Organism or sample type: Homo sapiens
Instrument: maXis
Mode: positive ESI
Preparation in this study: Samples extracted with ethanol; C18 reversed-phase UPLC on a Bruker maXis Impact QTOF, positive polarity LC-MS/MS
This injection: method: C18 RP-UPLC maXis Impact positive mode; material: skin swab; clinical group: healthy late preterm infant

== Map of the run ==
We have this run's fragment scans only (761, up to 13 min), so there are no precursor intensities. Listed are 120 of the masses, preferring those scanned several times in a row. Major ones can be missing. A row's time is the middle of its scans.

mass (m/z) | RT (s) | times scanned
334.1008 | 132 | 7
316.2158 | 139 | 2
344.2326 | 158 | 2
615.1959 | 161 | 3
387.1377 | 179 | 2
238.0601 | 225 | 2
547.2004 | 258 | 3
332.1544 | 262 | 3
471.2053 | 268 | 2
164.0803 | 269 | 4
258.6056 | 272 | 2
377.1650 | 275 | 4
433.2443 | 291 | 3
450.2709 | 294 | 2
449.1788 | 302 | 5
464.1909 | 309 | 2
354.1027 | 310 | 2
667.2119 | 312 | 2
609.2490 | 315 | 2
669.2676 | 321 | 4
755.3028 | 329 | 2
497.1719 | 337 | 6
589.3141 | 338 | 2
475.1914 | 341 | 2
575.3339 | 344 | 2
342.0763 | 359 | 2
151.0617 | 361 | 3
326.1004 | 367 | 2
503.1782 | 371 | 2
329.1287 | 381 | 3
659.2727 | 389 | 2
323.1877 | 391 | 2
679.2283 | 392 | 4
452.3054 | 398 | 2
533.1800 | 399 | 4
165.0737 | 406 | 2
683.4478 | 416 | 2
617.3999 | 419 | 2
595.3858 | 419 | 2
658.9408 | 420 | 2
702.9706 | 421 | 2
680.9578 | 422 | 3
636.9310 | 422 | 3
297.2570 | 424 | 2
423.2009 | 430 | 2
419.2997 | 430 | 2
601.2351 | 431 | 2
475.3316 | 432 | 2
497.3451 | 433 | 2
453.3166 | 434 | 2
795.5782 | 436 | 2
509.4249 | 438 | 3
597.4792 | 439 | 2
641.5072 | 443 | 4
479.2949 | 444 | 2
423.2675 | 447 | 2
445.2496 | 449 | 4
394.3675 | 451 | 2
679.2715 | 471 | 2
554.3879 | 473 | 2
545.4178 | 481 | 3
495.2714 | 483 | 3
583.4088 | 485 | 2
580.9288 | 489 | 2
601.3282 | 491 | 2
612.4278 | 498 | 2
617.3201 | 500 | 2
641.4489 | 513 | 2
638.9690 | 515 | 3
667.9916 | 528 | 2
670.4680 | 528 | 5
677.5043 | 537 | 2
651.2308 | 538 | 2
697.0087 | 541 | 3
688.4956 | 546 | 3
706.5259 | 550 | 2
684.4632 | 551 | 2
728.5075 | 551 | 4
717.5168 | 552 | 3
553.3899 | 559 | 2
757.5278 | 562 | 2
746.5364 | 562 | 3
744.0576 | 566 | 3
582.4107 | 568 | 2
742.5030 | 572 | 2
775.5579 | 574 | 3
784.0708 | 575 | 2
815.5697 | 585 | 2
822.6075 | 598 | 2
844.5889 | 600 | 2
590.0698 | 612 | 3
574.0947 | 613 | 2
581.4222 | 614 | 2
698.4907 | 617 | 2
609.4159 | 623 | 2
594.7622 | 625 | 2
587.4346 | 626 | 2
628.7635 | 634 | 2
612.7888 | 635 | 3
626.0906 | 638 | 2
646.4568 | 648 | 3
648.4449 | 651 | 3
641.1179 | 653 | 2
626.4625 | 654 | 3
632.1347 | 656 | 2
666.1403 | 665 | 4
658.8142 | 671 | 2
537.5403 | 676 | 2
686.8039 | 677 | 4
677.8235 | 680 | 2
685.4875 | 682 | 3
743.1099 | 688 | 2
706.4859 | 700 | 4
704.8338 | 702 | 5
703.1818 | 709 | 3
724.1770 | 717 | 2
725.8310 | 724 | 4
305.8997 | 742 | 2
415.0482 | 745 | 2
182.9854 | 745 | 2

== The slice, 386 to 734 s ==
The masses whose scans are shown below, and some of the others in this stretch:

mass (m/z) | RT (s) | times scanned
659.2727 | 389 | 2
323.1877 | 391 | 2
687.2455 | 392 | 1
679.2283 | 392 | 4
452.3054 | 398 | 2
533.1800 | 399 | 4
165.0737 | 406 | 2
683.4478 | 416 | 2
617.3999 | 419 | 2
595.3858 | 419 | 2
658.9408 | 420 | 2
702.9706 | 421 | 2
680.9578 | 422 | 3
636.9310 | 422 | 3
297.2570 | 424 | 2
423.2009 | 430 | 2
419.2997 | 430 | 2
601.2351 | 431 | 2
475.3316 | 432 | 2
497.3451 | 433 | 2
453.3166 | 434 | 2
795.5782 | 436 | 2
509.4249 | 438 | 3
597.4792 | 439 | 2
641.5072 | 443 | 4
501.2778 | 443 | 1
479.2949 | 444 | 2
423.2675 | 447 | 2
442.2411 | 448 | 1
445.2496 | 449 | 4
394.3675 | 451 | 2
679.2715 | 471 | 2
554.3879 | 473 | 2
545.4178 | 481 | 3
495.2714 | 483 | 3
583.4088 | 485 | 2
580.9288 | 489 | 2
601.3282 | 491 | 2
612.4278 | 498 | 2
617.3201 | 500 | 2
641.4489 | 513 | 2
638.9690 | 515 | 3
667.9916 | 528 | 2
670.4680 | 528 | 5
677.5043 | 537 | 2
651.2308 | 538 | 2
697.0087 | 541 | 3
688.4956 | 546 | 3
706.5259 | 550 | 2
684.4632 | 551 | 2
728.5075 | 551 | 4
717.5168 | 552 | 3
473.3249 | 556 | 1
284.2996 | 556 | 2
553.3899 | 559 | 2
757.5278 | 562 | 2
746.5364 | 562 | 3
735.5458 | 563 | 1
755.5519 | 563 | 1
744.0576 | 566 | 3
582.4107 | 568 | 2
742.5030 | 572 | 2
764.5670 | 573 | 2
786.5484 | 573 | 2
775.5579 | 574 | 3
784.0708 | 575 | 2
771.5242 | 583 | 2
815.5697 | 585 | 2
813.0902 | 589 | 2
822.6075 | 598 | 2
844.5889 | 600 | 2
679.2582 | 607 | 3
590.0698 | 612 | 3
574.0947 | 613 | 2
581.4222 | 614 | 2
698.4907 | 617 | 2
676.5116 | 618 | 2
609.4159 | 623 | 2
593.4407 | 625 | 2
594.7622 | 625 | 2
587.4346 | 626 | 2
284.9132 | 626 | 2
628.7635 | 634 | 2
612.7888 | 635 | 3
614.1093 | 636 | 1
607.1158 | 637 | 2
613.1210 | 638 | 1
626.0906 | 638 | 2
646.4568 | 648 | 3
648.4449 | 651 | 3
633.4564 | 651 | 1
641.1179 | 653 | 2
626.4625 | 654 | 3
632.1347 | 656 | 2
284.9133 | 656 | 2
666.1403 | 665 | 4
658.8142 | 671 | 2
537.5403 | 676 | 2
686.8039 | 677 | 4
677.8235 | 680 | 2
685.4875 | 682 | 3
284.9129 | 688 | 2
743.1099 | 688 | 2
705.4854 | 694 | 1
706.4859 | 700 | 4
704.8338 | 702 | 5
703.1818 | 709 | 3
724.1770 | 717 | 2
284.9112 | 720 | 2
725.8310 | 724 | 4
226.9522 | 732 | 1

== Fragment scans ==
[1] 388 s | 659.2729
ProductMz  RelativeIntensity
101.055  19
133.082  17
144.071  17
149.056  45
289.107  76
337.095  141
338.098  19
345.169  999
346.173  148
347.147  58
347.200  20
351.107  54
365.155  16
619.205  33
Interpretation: No annotation.

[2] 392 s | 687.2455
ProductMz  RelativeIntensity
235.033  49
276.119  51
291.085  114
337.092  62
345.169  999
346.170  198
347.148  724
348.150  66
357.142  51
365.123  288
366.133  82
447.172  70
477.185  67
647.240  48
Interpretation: Candidate ion formulas, none certain: C26H43N2O19+, score 0.17.

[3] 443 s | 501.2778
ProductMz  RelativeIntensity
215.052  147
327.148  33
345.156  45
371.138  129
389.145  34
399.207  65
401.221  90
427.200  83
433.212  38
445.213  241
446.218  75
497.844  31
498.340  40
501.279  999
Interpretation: Neutral losses: C4H8 to 445.213, C5H8 to 433.212.

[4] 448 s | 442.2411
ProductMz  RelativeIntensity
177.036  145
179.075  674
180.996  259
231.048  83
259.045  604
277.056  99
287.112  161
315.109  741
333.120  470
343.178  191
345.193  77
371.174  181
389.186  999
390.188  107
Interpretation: Candidate ion formulas, none certain: C22H36NO8+, score 0.12.

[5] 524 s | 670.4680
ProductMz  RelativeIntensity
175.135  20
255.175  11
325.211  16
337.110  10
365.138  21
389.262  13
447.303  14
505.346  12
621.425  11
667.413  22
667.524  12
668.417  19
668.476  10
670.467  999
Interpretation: Ion formula probably C38H65NNaO7+. Another ion of the same compound would help confirm this. (p = 0.62).
Peaks: 670.467 precursor | 505.346 C28H50NaO6+

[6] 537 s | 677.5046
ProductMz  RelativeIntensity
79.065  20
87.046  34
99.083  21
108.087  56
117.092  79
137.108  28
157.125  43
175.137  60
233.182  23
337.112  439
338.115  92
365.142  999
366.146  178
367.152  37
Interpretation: Ion formula probably C37H70N2NaO7+. A better scan would help confirm this.

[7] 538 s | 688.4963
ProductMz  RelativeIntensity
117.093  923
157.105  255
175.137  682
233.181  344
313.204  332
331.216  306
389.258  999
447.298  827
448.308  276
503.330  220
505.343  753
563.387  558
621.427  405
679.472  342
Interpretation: Candidate ion formulas, none certain: C37H70NO10+, score 0.09. Fragments with one fitting formula: 117.093 C6H13O2+.

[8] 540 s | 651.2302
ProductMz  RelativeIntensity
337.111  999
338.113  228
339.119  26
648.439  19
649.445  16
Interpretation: Candidate ion formulas, none certain: C31H39O15+, score 0.22.

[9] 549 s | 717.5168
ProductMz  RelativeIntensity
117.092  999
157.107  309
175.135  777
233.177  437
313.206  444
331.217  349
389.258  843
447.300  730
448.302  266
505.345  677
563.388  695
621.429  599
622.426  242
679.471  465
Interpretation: Unknown.

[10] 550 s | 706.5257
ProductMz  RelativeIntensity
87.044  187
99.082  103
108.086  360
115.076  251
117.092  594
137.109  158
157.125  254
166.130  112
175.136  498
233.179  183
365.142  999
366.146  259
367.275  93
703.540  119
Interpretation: Ion formula probably C41H73NO6P+. Another ion of the same compound would help confirm this.

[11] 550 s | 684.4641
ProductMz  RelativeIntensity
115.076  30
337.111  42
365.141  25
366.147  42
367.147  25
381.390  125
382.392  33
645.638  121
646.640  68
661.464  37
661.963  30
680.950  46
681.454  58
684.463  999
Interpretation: Not annotated.

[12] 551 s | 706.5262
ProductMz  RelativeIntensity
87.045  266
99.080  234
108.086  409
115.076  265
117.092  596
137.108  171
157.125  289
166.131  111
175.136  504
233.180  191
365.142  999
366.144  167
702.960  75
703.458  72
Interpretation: Ion formula probably C41H73NO6P+. Another ion of the same compound would help confirm this. (p = 0.62).
Peaks: 117.092 C6H13O2+ | 115.076 C6H11O2+ | 99.080 C6H11O+ | 87.045 C4H7O2+

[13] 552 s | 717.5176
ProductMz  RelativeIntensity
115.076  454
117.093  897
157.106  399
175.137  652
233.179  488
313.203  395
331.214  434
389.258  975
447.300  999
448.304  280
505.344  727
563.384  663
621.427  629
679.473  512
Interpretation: Candidate ion formulas, none certain: C40H69N4O7+, score 0.10. Fragments with one fitting formula: 117.093 C6H13O2+.

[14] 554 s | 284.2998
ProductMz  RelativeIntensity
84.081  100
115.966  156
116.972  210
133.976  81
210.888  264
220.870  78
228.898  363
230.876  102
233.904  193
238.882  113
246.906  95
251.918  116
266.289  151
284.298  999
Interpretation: Likely inorganic or metal-containing ion. (p = 0.80)

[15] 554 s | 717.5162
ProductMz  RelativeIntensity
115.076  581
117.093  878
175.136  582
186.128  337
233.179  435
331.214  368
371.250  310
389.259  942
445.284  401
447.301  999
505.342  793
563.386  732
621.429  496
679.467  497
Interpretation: Candidate ion formulas, none certain: C40H69N4O7+, score 0.10. Fragments with one fitting formula: 117.093 C6H13O2+.

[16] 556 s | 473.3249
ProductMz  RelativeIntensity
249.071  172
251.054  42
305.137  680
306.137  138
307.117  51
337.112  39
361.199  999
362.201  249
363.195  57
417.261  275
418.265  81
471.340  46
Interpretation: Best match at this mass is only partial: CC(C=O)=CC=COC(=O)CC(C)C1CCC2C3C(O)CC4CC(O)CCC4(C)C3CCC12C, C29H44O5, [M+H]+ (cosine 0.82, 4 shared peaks). Neutral losses: C4H8 to 417.261.

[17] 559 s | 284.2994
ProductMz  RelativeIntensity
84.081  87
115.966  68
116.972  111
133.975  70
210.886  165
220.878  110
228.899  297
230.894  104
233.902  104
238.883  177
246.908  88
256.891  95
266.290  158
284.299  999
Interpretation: Likely inorganic or metal-containing ion. A better scan would help confirm this. (p = 0.76)

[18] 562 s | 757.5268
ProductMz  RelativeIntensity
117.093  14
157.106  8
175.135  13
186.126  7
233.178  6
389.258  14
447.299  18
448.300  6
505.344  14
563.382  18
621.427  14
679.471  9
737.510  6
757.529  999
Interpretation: Ion formula probably C42H75N2NaO6P+. Another ion of the same compound would help confirm this. (p = 0.86).
Peaks: 757.529 precursor | 117.093 C6H13O2+

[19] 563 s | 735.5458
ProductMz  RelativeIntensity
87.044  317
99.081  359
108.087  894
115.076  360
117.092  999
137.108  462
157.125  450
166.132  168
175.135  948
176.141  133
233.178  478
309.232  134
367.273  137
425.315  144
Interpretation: Ion formula probably C42H76N2O6P+. A better scan would help confirm this. (p = 0.80).
Peaks: 117.092 C6H13O2+ | 115.076 C6H11O2+ | 99.081 C6H11O+ | 87.044 C4H7O2+

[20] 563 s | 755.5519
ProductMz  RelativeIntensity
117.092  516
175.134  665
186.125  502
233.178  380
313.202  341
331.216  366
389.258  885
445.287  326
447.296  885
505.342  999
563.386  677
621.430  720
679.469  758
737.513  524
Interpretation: Candidate ion formulas, none certain: C40H75N4O9+, score 0.16.

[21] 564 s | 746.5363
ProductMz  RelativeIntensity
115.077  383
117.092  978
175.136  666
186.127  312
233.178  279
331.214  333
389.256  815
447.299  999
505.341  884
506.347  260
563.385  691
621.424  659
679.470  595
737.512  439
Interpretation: Not annotated.

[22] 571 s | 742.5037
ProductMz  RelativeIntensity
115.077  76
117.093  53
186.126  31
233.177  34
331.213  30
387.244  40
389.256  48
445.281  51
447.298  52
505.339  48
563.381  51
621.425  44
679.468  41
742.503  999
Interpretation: Fragments with one fitting formula: 115.077 C6H11O2+.

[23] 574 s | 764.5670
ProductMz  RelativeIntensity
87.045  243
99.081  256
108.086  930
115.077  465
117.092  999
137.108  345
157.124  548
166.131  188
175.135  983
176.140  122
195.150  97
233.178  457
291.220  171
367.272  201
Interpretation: Tentatively the lipid PC O-36:6 (C44H78NO7P, [M+H]+). A better scan would help confirm this. (p = 0.57).
Peaks: 175.135 C9H19O3+ | 157.124 C9H17O2+ | 117.092 C6H13O2+ | 115.077 C6H11O2+ | 99.081 C6H11O+ | 87.045 C4H7O2+

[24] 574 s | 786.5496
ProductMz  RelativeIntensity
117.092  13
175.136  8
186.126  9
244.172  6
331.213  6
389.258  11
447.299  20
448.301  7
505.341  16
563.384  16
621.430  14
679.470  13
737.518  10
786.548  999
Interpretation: Appears at about the same time as scan 23, and together they fit one molecule, C44H78NO7P, as [M+H]+ there and [M+Na]+ here. Tentatively the lipid PC O-36:6 (C44H78NO7P, [M+Na]+). Another ion of the same compound would help confirm this. (p = 0.61).
Peaks: 786.548 precursor | 244.172 C16H22NO+ | 117.092 C6H13O2+

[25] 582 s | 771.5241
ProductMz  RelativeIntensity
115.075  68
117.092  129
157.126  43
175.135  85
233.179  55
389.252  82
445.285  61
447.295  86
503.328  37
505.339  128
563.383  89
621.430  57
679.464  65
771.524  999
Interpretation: Unassigned.

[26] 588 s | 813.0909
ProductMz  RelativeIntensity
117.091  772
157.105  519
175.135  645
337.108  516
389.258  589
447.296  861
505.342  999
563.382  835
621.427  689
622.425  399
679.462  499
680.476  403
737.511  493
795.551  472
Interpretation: Unknown.

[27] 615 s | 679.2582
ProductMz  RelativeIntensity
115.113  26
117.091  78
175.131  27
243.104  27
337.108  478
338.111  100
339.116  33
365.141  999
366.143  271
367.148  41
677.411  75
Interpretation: Candidate ion formulas, none certain: C33H43O15+, score 0.35.

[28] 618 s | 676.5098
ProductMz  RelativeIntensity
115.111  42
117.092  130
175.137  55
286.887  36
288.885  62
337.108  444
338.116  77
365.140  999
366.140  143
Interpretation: Candidate ion formulas, none certain: C47H66NO2+, score 0.14.

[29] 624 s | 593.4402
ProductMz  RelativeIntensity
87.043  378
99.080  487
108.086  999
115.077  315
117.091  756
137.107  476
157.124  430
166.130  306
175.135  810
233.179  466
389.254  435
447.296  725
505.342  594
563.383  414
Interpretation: Fragments with one fitting formula: 87.043 C4H7O2+.

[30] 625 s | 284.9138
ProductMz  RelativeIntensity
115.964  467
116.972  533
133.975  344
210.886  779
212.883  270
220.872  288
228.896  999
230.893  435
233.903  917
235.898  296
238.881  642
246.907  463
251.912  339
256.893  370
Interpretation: Likely inorganic or metal-containing ion. (p = 0.80)

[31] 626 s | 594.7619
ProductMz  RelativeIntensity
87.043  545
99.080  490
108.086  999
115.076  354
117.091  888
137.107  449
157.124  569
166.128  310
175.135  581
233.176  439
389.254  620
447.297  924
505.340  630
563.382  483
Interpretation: Fragments with one fitting formula: 157.124 C9H17O2+, 87.043 C4H7O2+.

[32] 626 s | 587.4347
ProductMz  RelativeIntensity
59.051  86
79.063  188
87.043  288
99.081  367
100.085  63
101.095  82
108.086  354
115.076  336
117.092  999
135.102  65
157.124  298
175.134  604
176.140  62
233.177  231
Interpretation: Fragments with one fitting formula: 87.043 C4H7O2+, 59.051 C3H7O+.

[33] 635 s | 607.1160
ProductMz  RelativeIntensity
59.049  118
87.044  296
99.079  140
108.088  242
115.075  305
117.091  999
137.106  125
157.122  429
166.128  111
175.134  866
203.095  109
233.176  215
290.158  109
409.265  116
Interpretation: Fragments with one fitting formula: 87.044 C4H7O2+, 59.049 C3H7O+.

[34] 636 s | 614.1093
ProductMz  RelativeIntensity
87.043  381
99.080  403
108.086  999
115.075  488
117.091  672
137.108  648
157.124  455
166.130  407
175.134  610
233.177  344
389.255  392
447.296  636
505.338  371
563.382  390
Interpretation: Fragments with one fitting formula: 137.108 C8H13N2+, 87.043 C4H7O2+.

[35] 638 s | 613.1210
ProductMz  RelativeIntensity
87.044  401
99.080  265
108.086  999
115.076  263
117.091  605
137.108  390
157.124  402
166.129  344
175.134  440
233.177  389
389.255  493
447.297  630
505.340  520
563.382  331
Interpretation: Fragments with one fitting formula: 87.044 C4H7O2+.

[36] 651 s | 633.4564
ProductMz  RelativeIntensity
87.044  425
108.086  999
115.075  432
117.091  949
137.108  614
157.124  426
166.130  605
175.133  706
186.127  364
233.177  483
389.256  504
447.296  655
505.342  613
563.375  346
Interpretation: Fragments with one fitting formula: 157.124 C9H17O2+, 137.108 C8H13N2+, 87.044 C4H7O2+.

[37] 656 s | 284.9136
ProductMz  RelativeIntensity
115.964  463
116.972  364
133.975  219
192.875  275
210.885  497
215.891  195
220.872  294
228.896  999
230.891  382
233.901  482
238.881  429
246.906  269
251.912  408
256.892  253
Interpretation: Likely inorganic or metal-containing ion. (p = 0.80)

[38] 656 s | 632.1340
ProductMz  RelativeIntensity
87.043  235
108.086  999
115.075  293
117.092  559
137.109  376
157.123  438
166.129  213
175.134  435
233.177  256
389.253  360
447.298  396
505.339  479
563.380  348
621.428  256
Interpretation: Fragments with one fitting formula: 137.109 C8H13N2+, 87.043 C4H7O2+.

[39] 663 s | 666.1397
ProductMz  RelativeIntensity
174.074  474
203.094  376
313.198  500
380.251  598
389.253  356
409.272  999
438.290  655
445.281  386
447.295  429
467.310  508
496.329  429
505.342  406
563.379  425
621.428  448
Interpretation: Not annotated.

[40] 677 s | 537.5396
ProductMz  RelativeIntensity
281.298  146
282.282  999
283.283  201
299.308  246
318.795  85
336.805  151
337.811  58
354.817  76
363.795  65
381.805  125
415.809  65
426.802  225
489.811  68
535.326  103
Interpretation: [M+H]+ of C34H68N2O2; a weak lead is N-[2-(hexadecanoylamino)ethyl]hexadecanamide, CCCCCCCCCCCCCCCC(=O)NCCNC(=O)CCCCCCCCCCCCCCC or something close to it. (p = 0.65).
Peaks: 299.308 C18H39N2O+ | 282.282 C18H36NO+ | 281.298 C18H37N2+

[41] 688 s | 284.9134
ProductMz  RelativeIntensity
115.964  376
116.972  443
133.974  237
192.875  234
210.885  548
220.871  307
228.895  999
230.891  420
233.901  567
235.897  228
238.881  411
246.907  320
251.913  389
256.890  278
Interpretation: Likely inorganic or metal-containing ion. (p = 0.80)

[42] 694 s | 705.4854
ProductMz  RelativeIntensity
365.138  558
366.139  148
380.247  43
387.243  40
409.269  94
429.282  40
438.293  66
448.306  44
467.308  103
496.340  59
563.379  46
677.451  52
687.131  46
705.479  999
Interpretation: Candidate ion formulas, none certain: C43H65N2O6+, score 0.10.

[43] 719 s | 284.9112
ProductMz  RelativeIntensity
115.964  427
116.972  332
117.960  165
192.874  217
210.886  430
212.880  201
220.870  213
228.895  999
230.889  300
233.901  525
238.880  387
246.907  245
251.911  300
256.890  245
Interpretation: Likely inorganic or metal-containing ion. (p = 0.80)

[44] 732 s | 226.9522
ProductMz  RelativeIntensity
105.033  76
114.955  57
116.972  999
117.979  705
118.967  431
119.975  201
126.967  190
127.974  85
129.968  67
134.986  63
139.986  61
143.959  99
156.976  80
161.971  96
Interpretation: Likely salt cluster ion. (p = 0.80)

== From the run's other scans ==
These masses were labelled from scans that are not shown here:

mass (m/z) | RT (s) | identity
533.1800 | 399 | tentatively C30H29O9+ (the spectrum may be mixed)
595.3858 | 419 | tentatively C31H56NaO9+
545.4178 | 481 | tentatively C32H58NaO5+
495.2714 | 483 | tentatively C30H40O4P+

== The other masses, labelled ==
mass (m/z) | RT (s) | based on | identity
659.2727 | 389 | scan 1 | unassigned
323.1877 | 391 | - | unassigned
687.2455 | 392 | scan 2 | unassigned
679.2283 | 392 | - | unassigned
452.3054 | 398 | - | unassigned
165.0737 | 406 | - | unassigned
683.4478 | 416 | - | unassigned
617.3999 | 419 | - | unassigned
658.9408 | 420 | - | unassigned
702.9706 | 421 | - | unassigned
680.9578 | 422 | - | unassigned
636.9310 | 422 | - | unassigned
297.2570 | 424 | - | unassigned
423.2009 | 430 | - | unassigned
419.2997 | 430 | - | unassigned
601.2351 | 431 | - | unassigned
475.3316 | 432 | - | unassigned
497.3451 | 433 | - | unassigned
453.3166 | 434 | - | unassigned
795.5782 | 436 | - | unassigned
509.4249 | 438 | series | likely a PEG-type polymer or detergent, one of a series with steps of C2H4O
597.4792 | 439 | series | likely a PEG-type polymer or detergent, one of a series with steps of C2H4O
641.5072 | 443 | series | likely a PEG-type polymer or detergent, one of a series with steps of C2H4O
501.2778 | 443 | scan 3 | unassigned
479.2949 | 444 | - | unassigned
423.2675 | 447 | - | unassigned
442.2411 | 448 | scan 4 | unassigned
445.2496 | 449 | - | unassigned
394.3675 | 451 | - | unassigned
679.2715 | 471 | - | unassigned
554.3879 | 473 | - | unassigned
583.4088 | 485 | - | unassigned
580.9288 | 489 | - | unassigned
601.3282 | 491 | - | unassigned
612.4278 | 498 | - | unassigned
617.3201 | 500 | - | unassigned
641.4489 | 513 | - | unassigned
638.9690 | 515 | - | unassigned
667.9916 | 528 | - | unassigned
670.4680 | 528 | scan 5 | tentatively C38H65NNaO7+
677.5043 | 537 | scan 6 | tentatively C37H70N2NaO7+
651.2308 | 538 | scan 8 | unassigned
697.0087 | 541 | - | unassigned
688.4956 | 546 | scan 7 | unassigned
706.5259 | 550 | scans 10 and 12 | tentatively C41H73NO6P+
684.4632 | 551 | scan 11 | unassigned
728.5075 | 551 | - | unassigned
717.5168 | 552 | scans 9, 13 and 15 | unassigned
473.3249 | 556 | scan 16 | unassigned
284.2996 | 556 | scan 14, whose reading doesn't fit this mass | unassigned
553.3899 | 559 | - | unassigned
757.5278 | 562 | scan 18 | tentatively C42H75N2NaO6P+
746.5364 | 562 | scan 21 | unassigned
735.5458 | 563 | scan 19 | tentatively C42H76N2O6P+
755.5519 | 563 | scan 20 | unassigned
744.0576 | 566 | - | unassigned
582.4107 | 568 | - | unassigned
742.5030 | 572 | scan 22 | unassigned
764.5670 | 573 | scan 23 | tentatively PC O-36:6, C44H78NO7P [M+H]+
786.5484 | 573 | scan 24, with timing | probably [M+Na]+ of the molecule that gives 764.5670 (tentatively PC O-36:6)
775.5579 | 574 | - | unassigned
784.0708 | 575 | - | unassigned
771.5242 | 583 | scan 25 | unassigned
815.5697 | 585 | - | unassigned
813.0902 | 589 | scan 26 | unassigned
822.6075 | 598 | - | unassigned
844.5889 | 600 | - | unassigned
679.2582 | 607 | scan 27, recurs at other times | unassigned (perhaps background, or a peak's tail)
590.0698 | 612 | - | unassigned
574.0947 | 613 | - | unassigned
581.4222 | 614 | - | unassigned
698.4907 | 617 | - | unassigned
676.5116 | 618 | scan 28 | unassigned
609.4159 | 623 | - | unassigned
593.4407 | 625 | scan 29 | unassigned
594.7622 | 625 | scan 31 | unassigned
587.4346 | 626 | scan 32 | unassigned
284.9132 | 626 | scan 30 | probably an inorganic or metal-containing ion
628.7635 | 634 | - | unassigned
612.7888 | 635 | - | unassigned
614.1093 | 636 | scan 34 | unassigned
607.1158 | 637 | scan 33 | unassigned
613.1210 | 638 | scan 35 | unassigned
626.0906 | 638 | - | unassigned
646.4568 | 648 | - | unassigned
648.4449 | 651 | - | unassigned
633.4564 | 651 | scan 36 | unassigned
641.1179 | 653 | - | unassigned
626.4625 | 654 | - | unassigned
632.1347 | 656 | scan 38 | unassigned
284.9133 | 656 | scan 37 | probably an inorganic or metal-containing ion
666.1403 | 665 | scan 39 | unassigned
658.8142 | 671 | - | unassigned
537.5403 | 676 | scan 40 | tentatively N-[2-(hexadecanoylamino)ethyl]hexadecanamide or an isomer, C34H68N2O2 [M+H]+, usually a lab contaminant
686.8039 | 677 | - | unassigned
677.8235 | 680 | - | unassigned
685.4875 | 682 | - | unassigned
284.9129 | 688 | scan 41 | probably an inorganic or metal-containing ion
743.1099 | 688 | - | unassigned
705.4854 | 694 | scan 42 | unassigned
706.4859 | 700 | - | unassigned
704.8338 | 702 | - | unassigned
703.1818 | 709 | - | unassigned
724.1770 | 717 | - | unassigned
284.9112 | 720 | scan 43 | probably an inorganic or metal-containing ion
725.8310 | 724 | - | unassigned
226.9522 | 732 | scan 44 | probably a salt cluster ion

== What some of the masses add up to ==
- At 573 s, 2 masses probably come from one molecule, tentatively PC O-36:6 (C44H78NO7P): 764.5670 [M+H]+ and 786.5484 [M+Na]+.